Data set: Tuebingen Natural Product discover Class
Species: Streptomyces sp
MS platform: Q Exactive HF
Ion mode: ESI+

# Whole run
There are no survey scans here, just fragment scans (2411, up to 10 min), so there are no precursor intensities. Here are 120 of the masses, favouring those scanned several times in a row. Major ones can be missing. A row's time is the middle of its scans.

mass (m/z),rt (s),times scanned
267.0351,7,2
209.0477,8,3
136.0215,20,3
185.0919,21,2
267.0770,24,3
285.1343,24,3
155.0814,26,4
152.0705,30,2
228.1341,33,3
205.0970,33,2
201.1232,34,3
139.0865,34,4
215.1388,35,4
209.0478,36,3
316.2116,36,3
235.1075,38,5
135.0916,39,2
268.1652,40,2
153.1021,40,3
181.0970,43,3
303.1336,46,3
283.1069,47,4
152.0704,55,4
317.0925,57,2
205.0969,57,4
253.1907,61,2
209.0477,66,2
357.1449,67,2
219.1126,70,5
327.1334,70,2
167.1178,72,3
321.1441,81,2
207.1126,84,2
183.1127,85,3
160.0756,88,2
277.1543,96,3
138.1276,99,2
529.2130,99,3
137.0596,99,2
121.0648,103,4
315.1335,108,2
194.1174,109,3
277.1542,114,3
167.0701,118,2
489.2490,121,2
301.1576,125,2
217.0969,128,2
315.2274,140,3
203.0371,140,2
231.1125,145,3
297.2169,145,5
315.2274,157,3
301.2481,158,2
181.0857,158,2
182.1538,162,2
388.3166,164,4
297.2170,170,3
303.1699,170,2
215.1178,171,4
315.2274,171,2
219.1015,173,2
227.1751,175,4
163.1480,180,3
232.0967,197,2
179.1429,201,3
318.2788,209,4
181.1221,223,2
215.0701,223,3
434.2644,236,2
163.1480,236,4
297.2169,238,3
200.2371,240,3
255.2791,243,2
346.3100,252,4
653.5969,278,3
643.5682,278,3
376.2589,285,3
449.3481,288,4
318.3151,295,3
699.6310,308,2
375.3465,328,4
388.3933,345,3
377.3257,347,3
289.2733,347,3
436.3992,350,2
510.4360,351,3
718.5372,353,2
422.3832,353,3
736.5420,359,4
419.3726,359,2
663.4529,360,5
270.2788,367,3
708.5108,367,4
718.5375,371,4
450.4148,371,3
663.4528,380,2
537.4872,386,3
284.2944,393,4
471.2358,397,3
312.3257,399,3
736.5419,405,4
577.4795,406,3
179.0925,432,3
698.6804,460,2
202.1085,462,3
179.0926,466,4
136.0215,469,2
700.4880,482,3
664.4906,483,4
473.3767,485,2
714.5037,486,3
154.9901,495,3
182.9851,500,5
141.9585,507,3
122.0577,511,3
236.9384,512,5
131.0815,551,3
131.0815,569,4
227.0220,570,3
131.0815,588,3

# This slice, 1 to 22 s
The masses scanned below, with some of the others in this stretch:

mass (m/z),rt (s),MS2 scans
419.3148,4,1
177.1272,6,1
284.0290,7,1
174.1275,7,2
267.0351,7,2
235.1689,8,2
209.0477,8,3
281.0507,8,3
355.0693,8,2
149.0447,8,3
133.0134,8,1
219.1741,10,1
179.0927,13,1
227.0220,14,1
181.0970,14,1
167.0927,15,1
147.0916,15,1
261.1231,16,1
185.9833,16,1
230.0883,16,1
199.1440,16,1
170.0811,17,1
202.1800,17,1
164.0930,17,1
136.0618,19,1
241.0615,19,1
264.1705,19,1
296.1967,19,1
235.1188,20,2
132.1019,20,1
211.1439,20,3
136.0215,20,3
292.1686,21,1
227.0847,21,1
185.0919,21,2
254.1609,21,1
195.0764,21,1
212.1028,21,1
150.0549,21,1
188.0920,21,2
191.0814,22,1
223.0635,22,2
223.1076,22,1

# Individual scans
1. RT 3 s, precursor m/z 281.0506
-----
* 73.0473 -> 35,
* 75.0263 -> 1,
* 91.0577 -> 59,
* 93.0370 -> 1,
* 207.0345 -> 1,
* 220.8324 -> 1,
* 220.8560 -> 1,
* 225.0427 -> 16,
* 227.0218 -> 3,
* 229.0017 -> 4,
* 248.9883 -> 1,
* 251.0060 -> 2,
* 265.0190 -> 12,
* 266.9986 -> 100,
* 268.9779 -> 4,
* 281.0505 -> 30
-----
Likely siloxane background ion.

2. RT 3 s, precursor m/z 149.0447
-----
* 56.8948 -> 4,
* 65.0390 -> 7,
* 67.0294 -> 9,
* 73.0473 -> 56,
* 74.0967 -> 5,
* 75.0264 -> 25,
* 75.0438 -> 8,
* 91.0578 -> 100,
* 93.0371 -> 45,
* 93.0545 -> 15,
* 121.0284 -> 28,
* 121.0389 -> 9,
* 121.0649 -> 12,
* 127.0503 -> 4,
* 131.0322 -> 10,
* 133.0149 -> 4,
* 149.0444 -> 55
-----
Fragments with one fitting formula: 93.0545 C3H9O3+, 75.0438 C3H7O2+, 67.0294 C3H3N2+.

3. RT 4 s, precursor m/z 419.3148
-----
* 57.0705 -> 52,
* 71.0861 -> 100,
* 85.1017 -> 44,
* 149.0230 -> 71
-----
Ion C26H43O4+, likely [M+H]+ of C26H42O4; structure open. Class: Benzene and substituted derivatives.
Annotated peaks:
  m/z 57.0705 C4H9+
  m/z 71.0861 C5H11+
  m/z 85.1017 C6H13+
  m/z 149.0230 C8H5O3+

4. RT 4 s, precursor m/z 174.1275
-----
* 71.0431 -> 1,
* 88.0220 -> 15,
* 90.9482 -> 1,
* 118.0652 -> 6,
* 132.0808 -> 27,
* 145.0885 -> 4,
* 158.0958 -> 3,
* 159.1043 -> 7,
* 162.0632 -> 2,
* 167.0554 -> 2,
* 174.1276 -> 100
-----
Likely 2,2,4-Trimethyl-1,2-dihydroquinoline, CC1=CC(C)(C)Nc2ccccc21 (C12H15N, [M+H]+).
Annotated peaks:
  m/z 118.0652 C8H8N+ loss of C4H8
  m/z 132.0808 C9H10N+ loss of C3H6
  m/z 145.0885 C10H11N+•
  m/z 158.0958 C11H12N+ loss of CH4
  m/z 159.1043 C11H13N+•
  m/z 174.1276 C12H16N+ (precursor)
Candidates for C12H15N [M+H]+, with the chance of each:
  83% 2,2,4-Trimethyl-1,2-dihydroquinoline, CC1=CC(C)(C)Nc2ccccc21
  17% something else

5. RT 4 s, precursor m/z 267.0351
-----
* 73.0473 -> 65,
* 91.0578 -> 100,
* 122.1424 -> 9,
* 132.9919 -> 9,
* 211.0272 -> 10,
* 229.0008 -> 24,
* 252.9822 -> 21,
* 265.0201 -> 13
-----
Likely metal adduct ion. This scan alone may not settle the call.

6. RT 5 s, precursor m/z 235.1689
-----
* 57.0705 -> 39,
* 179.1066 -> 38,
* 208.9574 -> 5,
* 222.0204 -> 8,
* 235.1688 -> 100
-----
Tentatively 3,5-Ditert-butyl-4-hydroxybenzaldehyde, CC(C)(C)c1cc(C=O)cc(C(C)(C)C)c1O or a related isomer (C15H22O2, [M+H]+).
Annotated peaks:
  m/z 57.0705 C4H9+ loss of C11H14O2
  m/z 179.1066 C11H15O2+ loss of C4H8
  m/z 235.1688 C15H23O2+ (precursor)
Candidates for C15H22O2 [M+H]+, with the chance of each:
  41% 3,5-Ditert-butyl-4-hydroxybenzaldehyde, CC(C)(C)c1cc(C=O)cc(C(C)(C)C)c1O
  6% 3,5-Di-tert-butylsalicylaldehyde, CC(C)(C)c1cc(C=O)c(O)c(C(C)(C)C)c1
  53% something else

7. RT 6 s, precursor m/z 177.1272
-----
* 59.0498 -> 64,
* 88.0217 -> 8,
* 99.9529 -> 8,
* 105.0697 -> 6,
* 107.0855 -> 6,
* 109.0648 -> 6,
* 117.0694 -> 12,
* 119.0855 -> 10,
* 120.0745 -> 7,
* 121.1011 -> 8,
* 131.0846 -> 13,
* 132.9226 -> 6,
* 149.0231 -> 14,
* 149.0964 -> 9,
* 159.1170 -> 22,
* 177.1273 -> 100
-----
Ion C12H17O+, likely [M+H]+ of C12H16O; structure open.
Annotated peaks:
  m/z 59.0498 C3H7O+ loss of C9H10
  m/z 105.0697 C8H9+ loss of C4H8O
  m/z 107.0855 C8H11+ loss of C4H6O
  m/z 109.0648 C7H9O+ loss of C5H8
  m/z 117.0694 C9H9+ loss of C3H8O
  m/z 119.0855 C9H11+ loss of C3H6O
  m/z 121.1011 C9H13+ loss of C3H4O
  m/z 149.0964 C10H13O+ loss of C2H4
  m/z 159.1170 C12H15+ loss of H2O
  m/z 177.1273 C12H17O+ (precursor)

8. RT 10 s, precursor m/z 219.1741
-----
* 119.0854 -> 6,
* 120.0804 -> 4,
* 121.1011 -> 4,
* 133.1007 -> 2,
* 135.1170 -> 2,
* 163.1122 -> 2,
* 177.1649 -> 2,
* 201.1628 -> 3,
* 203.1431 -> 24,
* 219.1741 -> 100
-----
Level 4: C15H23O+.
Annotated peaks:
  m/z 119.0854 C9H11+ loss of C6H12O
  m/z 121.1011 C9H13+ loss of C6H10O
  m/z 133.1007 C10H13+ loss of C5H10O
  m/z 135.1170 C10H15+ loss of C5H8O
  m/z 163.1122 C11H15O+ loss of C4H8
  m/z 203.1431 C14H19O+ loss of CH4
  m/z 219.1741 C15H23O+ (precursor)

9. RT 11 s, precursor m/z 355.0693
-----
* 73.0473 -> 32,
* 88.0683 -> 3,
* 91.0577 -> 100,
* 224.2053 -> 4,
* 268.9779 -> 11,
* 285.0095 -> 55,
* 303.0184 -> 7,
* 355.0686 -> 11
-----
Likely siloxane background ion.

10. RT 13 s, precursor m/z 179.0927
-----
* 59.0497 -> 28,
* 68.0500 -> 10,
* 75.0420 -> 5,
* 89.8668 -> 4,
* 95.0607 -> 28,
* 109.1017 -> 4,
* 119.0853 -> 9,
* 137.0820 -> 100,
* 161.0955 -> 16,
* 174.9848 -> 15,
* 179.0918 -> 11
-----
Ion C8H11N4O+, likely [M+H]+ of C8H10N4O; structure open.
Annotated peaks:
  m/z 59.0497 C3H7O+ loss of C5H4N4
  m/z 68.0500 C4H6N+ loss of C4H5N3O
  m/z 95.0607 C5H7N2+ loss of C3H4N2O
  m/z 137.0820 C6H9N4+ loss of C2H2O
  m/z 179.0918 C8H11N4O+ (precursor)

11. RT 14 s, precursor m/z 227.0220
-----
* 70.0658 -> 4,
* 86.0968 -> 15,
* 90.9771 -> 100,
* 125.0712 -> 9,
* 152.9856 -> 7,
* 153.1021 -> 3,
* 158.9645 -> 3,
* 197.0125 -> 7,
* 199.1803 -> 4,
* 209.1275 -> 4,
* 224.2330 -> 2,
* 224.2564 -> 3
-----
Unknown.

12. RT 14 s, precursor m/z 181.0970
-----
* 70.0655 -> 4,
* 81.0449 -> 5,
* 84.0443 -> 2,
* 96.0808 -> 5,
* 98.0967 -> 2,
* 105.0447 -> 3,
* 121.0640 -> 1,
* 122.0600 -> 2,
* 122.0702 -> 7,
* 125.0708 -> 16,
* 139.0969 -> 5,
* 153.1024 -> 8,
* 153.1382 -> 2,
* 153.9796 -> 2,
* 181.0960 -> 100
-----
Ion formula C9H13N2O2+; adduct and structure open.
Annotated peaks:
  m/z 70.0655 C4H8N+ loss of C5H5NO2
  m/z 81.0449 C4H5N2+ loss of C5H8O2
  m/z 84.0443 C4H6NO+ loss of C5H7NO
  m/z 96.0808 C6H10N+ loss of C3H3NO2
  m/z 98.0967 C6H12N+ loss of C3HNO2
  m/z 105.0447 C6H5N2+ loss of C3H8O2
  m/z 121.0640 C8H9O+ loss of CH4N2O
  m/z 122.0600 C7H8NO+ loss of C2H5NO
  m/z 125.0708 C6H9N2O+ loss of C3H4O
  m/z 153.1024 C8H13N2O+ loss of CO
  m/z 181.0960 C9H13N2O2+ (precursor)

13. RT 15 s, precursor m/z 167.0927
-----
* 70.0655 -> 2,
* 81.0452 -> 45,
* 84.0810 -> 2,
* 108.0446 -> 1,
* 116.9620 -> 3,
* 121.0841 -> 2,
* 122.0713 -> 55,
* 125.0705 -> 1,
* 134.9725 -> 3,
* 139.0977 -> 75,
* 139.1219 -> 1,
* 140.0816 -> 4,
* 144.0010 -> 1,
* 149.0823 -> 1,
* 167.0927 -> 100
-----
Ion formula C7H11N4O+; adduct and structure open.
Annotated peaks:
  m/z 81.0452 C4H5N2+ loss of C3H6N2O
  m/z 122.0713 C6H8N3+ loss of CH3NO
  m/z 139.0977 C6H11N4+ loss of CO
  m/z 140.0816 C6H10N3O+ loss of HCN
  m/z 167.0927 C7H11N4O+ (precursor)

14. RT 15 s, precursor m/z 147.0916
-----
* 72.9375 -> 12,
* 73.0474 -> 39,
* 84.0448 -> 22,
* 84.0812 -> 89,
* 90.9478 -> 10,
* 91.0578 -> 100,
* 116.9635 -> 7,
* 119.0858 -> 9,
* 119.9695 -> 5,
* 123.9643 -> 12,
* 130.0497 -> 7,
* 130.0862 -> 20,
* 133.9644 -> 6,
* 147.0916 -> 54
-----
Best ion formula, uncertain: C9H11N2+. The call may need more than this one scan. Some main peaks are unassigned, so the spectrum may be mixed.

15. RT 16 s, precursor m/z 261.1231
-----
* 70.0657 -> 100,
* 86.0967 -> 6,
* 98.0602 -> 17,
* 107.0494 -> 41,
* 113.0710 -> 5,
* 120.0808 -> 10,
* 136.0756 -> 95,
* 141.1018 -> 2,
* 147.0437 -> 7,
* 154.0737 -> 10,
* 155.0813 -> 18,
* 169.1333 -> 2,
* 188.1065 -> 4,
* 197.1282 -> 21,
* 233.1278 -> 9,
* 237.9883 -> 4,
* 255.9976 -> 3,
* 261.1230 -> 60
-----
[M+H]+, C14H16N2O3, O=C1C(Cc2ccc(O)cc2)N=C(O)C2CCCN12, cyclo(tyrosyl-prolyl) [level 2]. (Carboxylic acids and derivatives).
Annotated peaks:
  m/z 70.0657 C4H8N+ pyrrolinium (proline/pyrrolidine immonium)
  m/z 98.0602 C5H8NO+ loss of C9H9NO2
  m/z 107.0494 C7H7O+ hydroxybenzyl
  m/z 113.0710 C5H9N2O+ loss of C9H8O2
  m/z 136.0756 C8H10NO+ tyrosine immonium
  m/z 147.0437 C9H7O2+ loss of C5H10N2O
  m/z 155.0813 C7H11N2O2+ (piece *C1N=C(O)C2CCCN2C1=O)
  m/z 188.1065 C12H14NO+ loss of C2H3NO2
  m/z 233.1278 C13H17N2O2+ loss of CO
  m/z 261.1230 C14H17N2O3+ (precursor)

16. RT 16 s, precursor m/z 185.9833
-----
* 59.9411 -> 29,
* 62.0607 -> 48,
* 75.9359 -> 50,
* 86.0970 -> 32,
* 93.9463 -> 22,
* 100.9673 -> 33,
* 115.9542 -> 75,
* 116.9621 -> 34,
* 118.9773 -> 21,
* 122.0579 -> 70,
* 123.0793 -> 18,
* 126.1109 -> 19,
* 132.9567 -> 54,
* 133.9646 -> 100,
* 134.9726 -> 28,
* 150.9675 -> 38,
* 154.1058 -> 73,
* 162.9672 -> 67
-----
Likely inorganic or metal-containing ion. This scan alone may not settle the call.

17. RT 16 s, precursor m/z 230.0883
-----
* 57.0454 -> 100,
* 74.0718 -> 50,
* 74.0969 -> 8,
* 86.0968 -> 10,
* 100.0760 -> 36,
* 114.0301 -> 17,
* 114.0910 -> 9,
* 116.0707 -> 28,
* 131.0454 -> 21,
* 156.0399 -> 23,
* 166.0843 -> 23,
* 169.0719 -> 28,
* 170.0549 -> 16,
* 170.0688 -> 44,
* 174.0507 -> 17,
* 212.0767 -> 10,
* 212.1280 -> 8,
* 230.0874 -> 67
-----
Ion C7H12N5O4+, likely [M+H]+ of C7H11N5O4; structure open.
Annotated peaks:
  m/z 57.0454 C2H5N2+ loss of C5H7N3O4
  m/z 74.0969 C4H12N+ loss of C3N4O4
  m/z 86.0968 C5H12N+ loss of C2N4O4
  m/z 100.0760 C5H10NO+ loss of C2H2N4O3
  m/z 114.0301 C3H4N3O2+ loss of C4H8N2O2
  m/z 116.0707 C5H10NO2+ loss of C2H2N4O2
  m/z 131.0454 C4H7N2O3+ loss of C3H5N3O
  m/z 156.0399 C5H6N3O3+ loss of C2H6N2O
  m/z 169.0719 C6H9N4O2+ loss of CH3NO2
  m/z 174.0507 C5H8N3O4+ loss of C2H4N2
  m/z 230.0874 C7H12N5O4+ (precursor)

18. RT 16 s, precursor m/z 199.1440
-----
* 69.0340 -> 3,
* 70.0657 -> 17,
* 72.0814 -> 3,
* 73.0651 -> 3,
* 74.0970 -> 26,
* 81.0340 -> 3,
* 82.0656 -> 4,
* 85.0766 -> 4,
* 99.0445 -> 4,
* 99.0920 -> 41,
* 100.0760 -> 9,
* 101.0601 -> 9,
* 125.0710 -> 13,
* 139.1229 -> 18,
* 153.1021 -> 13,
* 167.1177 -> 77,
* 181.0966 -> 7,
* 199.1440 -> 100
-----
Ion formula C10H19N2O2+; adduct and structure open.
Annotated peaks:
  m/z 69.0340 C4H5O+ loss of C6H14N2O
  m/z 70.0657 C4H8N+ loss of C6H11NO2
  m/z 72.0814 C4H10N+ loss of C6H9NO2
  m/z 74.0970 C4H12N+ loss of C6H7NO2
  m/z 81.0340 C5H5O+ loss of C5H14N2O
  m/z 82.0656 C5H8N+ loss of C5H11NO2
  m/z 85.0766 C4H9N2+ loss of C6H10O2
  m/z 99.0445 C5H7O2+ loss of C5H12N2
  m/z 99.0920 C5H11N2+ loss of C5H8O2
  m/z 100.0760 C5H10NO+ loss of C5H9NO
  m/z 101.0601 C5H9O2+ loss of C5H10N2
  m/z 125.0710 C6H9N2O+ loss of C4H10O
  m/z 139.1229 C8H15N2+ loss of C2H4O2
  m/z 153.1021 C8H13N2O+ loss of C2H6O
  m/z 167.1177 C9H15N2O+ loss of CH4O
  m/z 199.1440 C10H19N2O2+ (precursor)

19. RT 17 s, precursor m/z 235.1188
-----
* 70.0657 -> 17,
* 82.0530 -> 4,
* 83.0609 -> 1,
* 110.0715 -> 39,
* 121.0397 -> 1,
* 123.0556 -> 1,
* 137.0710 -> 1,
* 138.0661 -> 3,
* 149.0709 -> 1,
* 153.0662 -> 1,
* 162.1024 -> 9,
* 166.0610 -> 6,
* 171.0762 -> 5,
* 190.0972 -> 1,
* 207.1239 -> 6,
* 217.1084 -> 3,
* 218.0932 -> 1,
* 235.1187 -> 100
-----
Ion formula C11H15N4O2+; adduct and structure open. Class: Carboxylic acids and derivatives.
Annotated peaks:
  m/z 70.0657 C4H8N+ loss of C7H7N3O2
  m/z 110.0715 C5H8N3+ loss of C6H7NO2
  m/z 138.0661 C6H8N3O+ loss of C5H7NO
  m/z 162.1024 C9H12N3+ loss of C2H3NO2
  m/z 166.0610 C7H8N3O2+ loss of C4H7N
  m/z 207.1239 C10H15N4O+ loss of CO
  m/z 217.1084 C11H13N4O+ loss of H2O
  m/z 235.1187 C11H15N4O2+ (precursor)

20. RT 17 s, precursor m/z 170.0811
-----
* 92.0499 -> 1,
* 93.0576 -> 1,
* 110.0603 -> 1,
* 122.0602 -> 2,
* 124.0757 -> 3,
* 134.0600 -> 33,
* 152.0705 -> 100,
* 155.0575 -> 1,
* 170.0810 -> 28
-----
Best structure, with high confidence: pyridoxine, Cc1ncc(CO)c(CO)c1O (C8H11NO3, [M+H]+). Class: Pyridines and derivatives.
Annotated peaks:
  m/z 134.0600 C8H8NO+ loss of 2 H2O
  m/z 152.0705 C8H10NO2+ loss of H2O
  m/z 170.0810 C8H12NO3+ (precursor)
Candidates for C8H11NO3 [M+H]+, with the chance of each:
  90% pyridoxine, Cc1ncc(CO)c(CO)c1O
  10% something else

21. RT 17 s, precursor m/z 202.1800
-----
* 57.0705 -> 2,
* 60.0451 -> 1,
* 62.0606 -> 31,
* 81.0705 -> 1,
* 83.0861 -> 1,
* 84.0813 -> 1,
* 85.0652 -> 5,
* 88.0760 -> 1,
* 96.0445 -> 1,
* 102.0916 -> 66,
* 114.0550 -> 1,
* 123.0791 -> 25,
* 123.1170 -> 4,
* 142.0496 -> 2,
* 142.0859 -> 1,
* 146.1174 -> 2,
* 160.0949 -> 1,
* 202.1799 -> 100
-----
Level 2: 4-Hydroxy-1-(2-hydroxyethyl)-2,2,6,6-tetramethylpiperidine | C11H23NO2 | [M+H]+ | CC1(C)CC(O)CC(C)(C)N1CCO Regioisomers cannot be ruled out by MS2.
Annotated peaks:
  m/z 62.0606 C2H8NO+ loss of C9H16O
  m/z 81.0705 C6H9+
  m/z 83.0861 C6H11+ loss of C5H13NO2
  m/z 84.0813 C5H10N+ tetrahydropyridinium (piperidine type)
  m/z 85.0652 C5H9O+ loss of C6H15NO
  m/z 88.0760 C4H10NO+ loss of C7H14O
  m/z 102.0916 C5H12NO+ loss of C6H12O
  m/z 123.1170 C9H15+
  m/z 146.1174 C7H16NO2+ loss of C4H8
  m/z 202.1799 C11H24NO2+ (precursor)

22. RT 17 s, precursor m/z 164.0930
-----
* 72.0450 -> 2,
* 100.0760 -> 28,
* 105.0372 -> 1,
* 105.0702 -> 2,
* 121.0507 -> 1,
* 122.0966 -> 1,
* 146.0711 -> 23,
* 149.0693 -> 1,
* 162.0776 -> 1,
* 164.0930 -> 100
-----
Neutral losses: CH2O2 + H2O to 100.0760. Fragments with one fitting formula: 105.0702 C8H9+, 100.0760 C5H10NO+.

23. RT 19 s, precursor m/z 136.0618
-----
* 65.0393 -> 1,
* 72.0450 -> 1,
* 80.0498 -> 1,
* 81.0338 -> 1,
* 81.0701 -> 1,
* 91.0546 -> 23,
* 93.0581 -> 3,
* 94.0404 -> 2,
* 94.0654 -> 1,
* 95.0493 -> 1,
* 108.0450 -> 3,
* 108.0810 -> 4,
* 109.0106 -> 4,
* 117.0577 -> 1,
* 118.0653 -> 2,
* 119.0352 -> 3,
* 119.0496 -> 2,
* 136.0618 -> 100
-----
Ion formula C5H6N5+; adduct and structure open.

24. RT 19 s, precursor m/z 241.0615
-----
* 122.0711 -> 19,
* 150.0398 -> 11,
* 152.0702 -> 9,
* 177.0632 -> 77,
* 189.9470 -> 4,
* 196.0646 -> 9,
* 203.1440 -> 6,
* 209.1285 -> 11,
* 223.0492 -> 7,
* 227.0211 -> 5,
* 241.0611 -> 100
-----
Ion C8H14N2NaO3S+, likely [M+Na]+ of C8H14N2O3S; structure open. Class: Carboxylic acids and derivatives. Another ion of the same compound would help confirm this.
Annotated peaks:
  m/z 152.0702 C8H10NO2+
  m/z 177.0632 C7H10N2NaO2+ loss of CH4OS
  m/z 241.0611 C8H14N2NaO3S+ (precursor)

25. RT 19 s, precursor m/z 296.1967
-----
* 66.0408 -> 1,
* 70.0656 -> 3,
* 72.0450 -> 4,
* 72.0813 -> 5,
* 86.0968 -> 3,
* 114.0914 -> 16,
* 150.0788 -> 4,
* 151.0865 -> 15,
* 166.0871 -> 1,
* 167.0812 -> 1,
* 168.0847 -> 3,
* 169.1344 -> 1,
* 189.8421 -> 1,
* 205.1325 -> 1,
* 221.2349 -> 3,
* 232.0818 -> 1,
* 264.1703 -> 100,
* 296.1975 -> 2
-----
Best ion formula, uncertain: C15H26N3O3+.
Annotated peaks:
  m/z 72.0813 C4H10N+
  m/z 114.0914 C6H12NO+ loss of C9H14N2O2
  m/z 151.0865 C8H11N2O+ loss of C7H15NO2
  m/z 264.1703 C14H22N3O2+ loss of CH4O
  m/z 296.1975 C15H26N3O3+ (precursor)

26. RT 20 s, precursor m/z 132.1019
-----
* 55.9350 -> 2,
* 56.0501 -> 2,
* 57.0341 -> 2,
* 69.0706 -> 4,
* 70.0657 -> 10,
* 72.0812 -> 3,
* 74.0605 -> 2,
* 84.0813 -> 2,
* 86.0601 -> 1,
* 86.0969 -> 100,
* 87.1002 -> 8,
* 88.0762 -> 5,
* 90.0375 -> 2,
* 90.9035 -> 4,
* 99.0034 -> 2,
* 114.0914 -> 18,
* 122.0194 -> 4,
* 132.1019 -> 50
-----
Ion C6H14NO2+, likely [M+H]+ of C6H13NO2; structure open. Class: Carboxylic acids and derivatives.
Annotated peaks:
  m/z 70.0657 C4H8N+ loss of C2H6O2
  m/z 86.0969 C5H12N+ loss of CH2O2
  m/z 88.0762 C4H10NO+ loss of C2H4O
  m/z 114.0914 C6H12NO+ loss of H2O
  m/z 132.1019 C6H14NO2+ (precursor)
Candidates for C6H13NO2 [M+H]+, with the chance of each:
  22% Leucine, CC(C)CC(N)C(=O)O
  4% Isoleucine, CCC(C)C(N)C(=O)O
  74% something else

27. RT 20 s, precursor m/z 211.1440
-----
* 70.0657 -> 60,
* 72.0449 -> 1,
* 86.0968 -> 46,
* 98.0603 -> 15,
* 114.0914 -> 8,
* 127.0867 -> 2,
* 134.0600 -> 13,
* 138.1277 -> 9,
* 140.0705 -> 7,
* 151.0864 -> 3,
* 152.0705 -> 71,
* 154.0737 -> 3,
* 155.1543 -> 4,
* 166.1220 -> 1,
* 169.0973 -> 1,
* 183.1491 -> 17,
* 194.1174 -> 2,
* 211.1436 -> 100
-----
Tentatively Cyclo(proline-leucine), CC(C)CC1NC(=O)C2CCCN2C1=O or a related isomer (C11H18N2O2, [M+H]+). Class: Carboxylic acids and derivatives.
Annotated peaks:
  m/z 70.0657 C4H8N+ loss of C7H11NO2
  m/z 86.0968 C5H12N+ loss of C6H7NO2
  m/z 98.0603 C5H8NO+ loss of C6H11NO
  m/z 114.0914 C6H12NO+ loss of C5H7NO
  m/z 134.0600 C8H8NO+
  m/z 138.1277 C9H16N+ loss of C2H3NO2
  m/z 140.0705 C7H10NO2+ loss of C4H9N
  m/z 151.0864 C8H11N2O+ loss of C3H8O
  m/z 152.0705 C8H10NO2+ loss of C3H9N
  m/z 155.1543 C9H19N2+ loss of C2O2
  m/z 183.1491 C10H19N2O+ loss of CO
  m/z 211.1436 C11H19N2O2+ (precursor)
Candidates for C11H18N2O2 [M+H]+, with the chance of each:
  36% Cyclo(proline-leucine), CC(C)CC1NC(=O)C2CCCN2C1=O
  64% something else

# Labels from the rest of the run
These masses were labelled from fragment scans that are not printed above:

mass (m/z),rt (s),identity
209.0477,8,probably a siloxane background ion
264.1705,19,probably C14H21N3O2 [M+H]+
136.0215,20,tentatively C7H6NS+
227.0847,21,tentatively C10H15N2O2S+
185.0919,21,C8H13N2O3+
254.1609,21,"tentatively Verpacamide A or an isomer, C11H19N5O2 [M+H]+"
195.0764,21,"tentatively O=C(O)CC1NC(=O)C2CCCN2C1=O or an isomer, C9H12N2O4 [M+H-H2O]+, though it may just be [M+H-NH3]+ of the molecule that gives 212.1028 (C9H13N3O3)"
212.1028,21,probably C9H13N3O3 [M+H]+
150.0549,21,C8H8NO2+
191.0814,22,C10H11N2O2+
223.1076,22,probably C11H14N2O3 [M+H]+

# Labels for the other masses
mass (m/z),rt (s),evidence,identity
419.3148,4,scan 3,probably C26H42O4 [M+H]+
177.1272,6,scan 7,probably C12H16O [M+H]+
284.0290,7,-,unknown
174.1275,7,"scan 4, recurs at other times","likely 2,2,4-Trimethyl-1,2-dihydroquinoline, C12H15N [M+H]+, usually a lab contaminant (perhaps background, or a peak's tail)"
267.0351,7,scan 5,probably a metal adduct ion
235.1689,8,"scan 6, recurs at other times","tentatively 3,5-Ditert-butyl-4-hydroxybenzaldehyde or an isomer, C15H22O2 [M+H]+, usually a lab contaminant (perhaps background, or a peak's tail)"
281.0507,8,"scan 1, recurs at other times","probably a siloxane background ion (perhaps background, or a peak's tail)"
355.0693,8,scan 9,probably a siloxane background ion
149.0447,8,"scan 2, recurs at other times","unknown (perhaps background, or a peak's tail)"
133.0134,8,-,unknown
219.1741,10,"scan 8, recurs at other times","C15H23O+ (perhaps background, or a peak's tail)"
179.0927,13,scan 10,probably C8H10N4O [M+H]+
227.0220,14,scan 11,unknown
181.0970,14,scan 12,C9H13N2O2+
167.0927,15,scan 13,C7H11N4O+
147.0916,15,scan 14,tentatively C9H11N2+ (the spectrum may be mixed)
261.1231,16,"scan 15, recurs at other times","putatively cyclo(tyrosyl-prolyl), C14H16N2O3 [M+H]+ (perhaps background, or a peak's tail)"
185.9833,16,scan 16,probably an inorganic or metal-containing ion
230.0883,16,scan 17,probably C7H11N5O4 [M+H]+
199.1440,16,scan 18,C10H19N2O2+
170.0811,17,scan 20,"pyridoxine, C8H11NO3 [M+H]+"
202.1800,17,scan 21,"putatively 4-Hydroxy-1-(2-hydroxyethyl)-2,2,6,6-tetramethylpiperidine, C11H23NO2 [M+H]+, usually a lab contaminant"
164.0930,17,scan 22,unknown
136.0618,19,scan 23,probably C5H6N5+
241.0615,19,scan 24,probably C8H14N2O3S [M+Na]+
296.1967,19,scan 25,tentatively C15H26N3O3+
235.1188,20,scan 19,C11H15N4O2+
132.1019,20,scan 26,probably C6H13NO2 [M+H]+
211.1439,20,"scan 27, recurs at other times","tentatively Cyclo(proline-leucine) or an isomer, C11H18N2O2 [M+H]+ (perhaps background, or a peak's tail)"
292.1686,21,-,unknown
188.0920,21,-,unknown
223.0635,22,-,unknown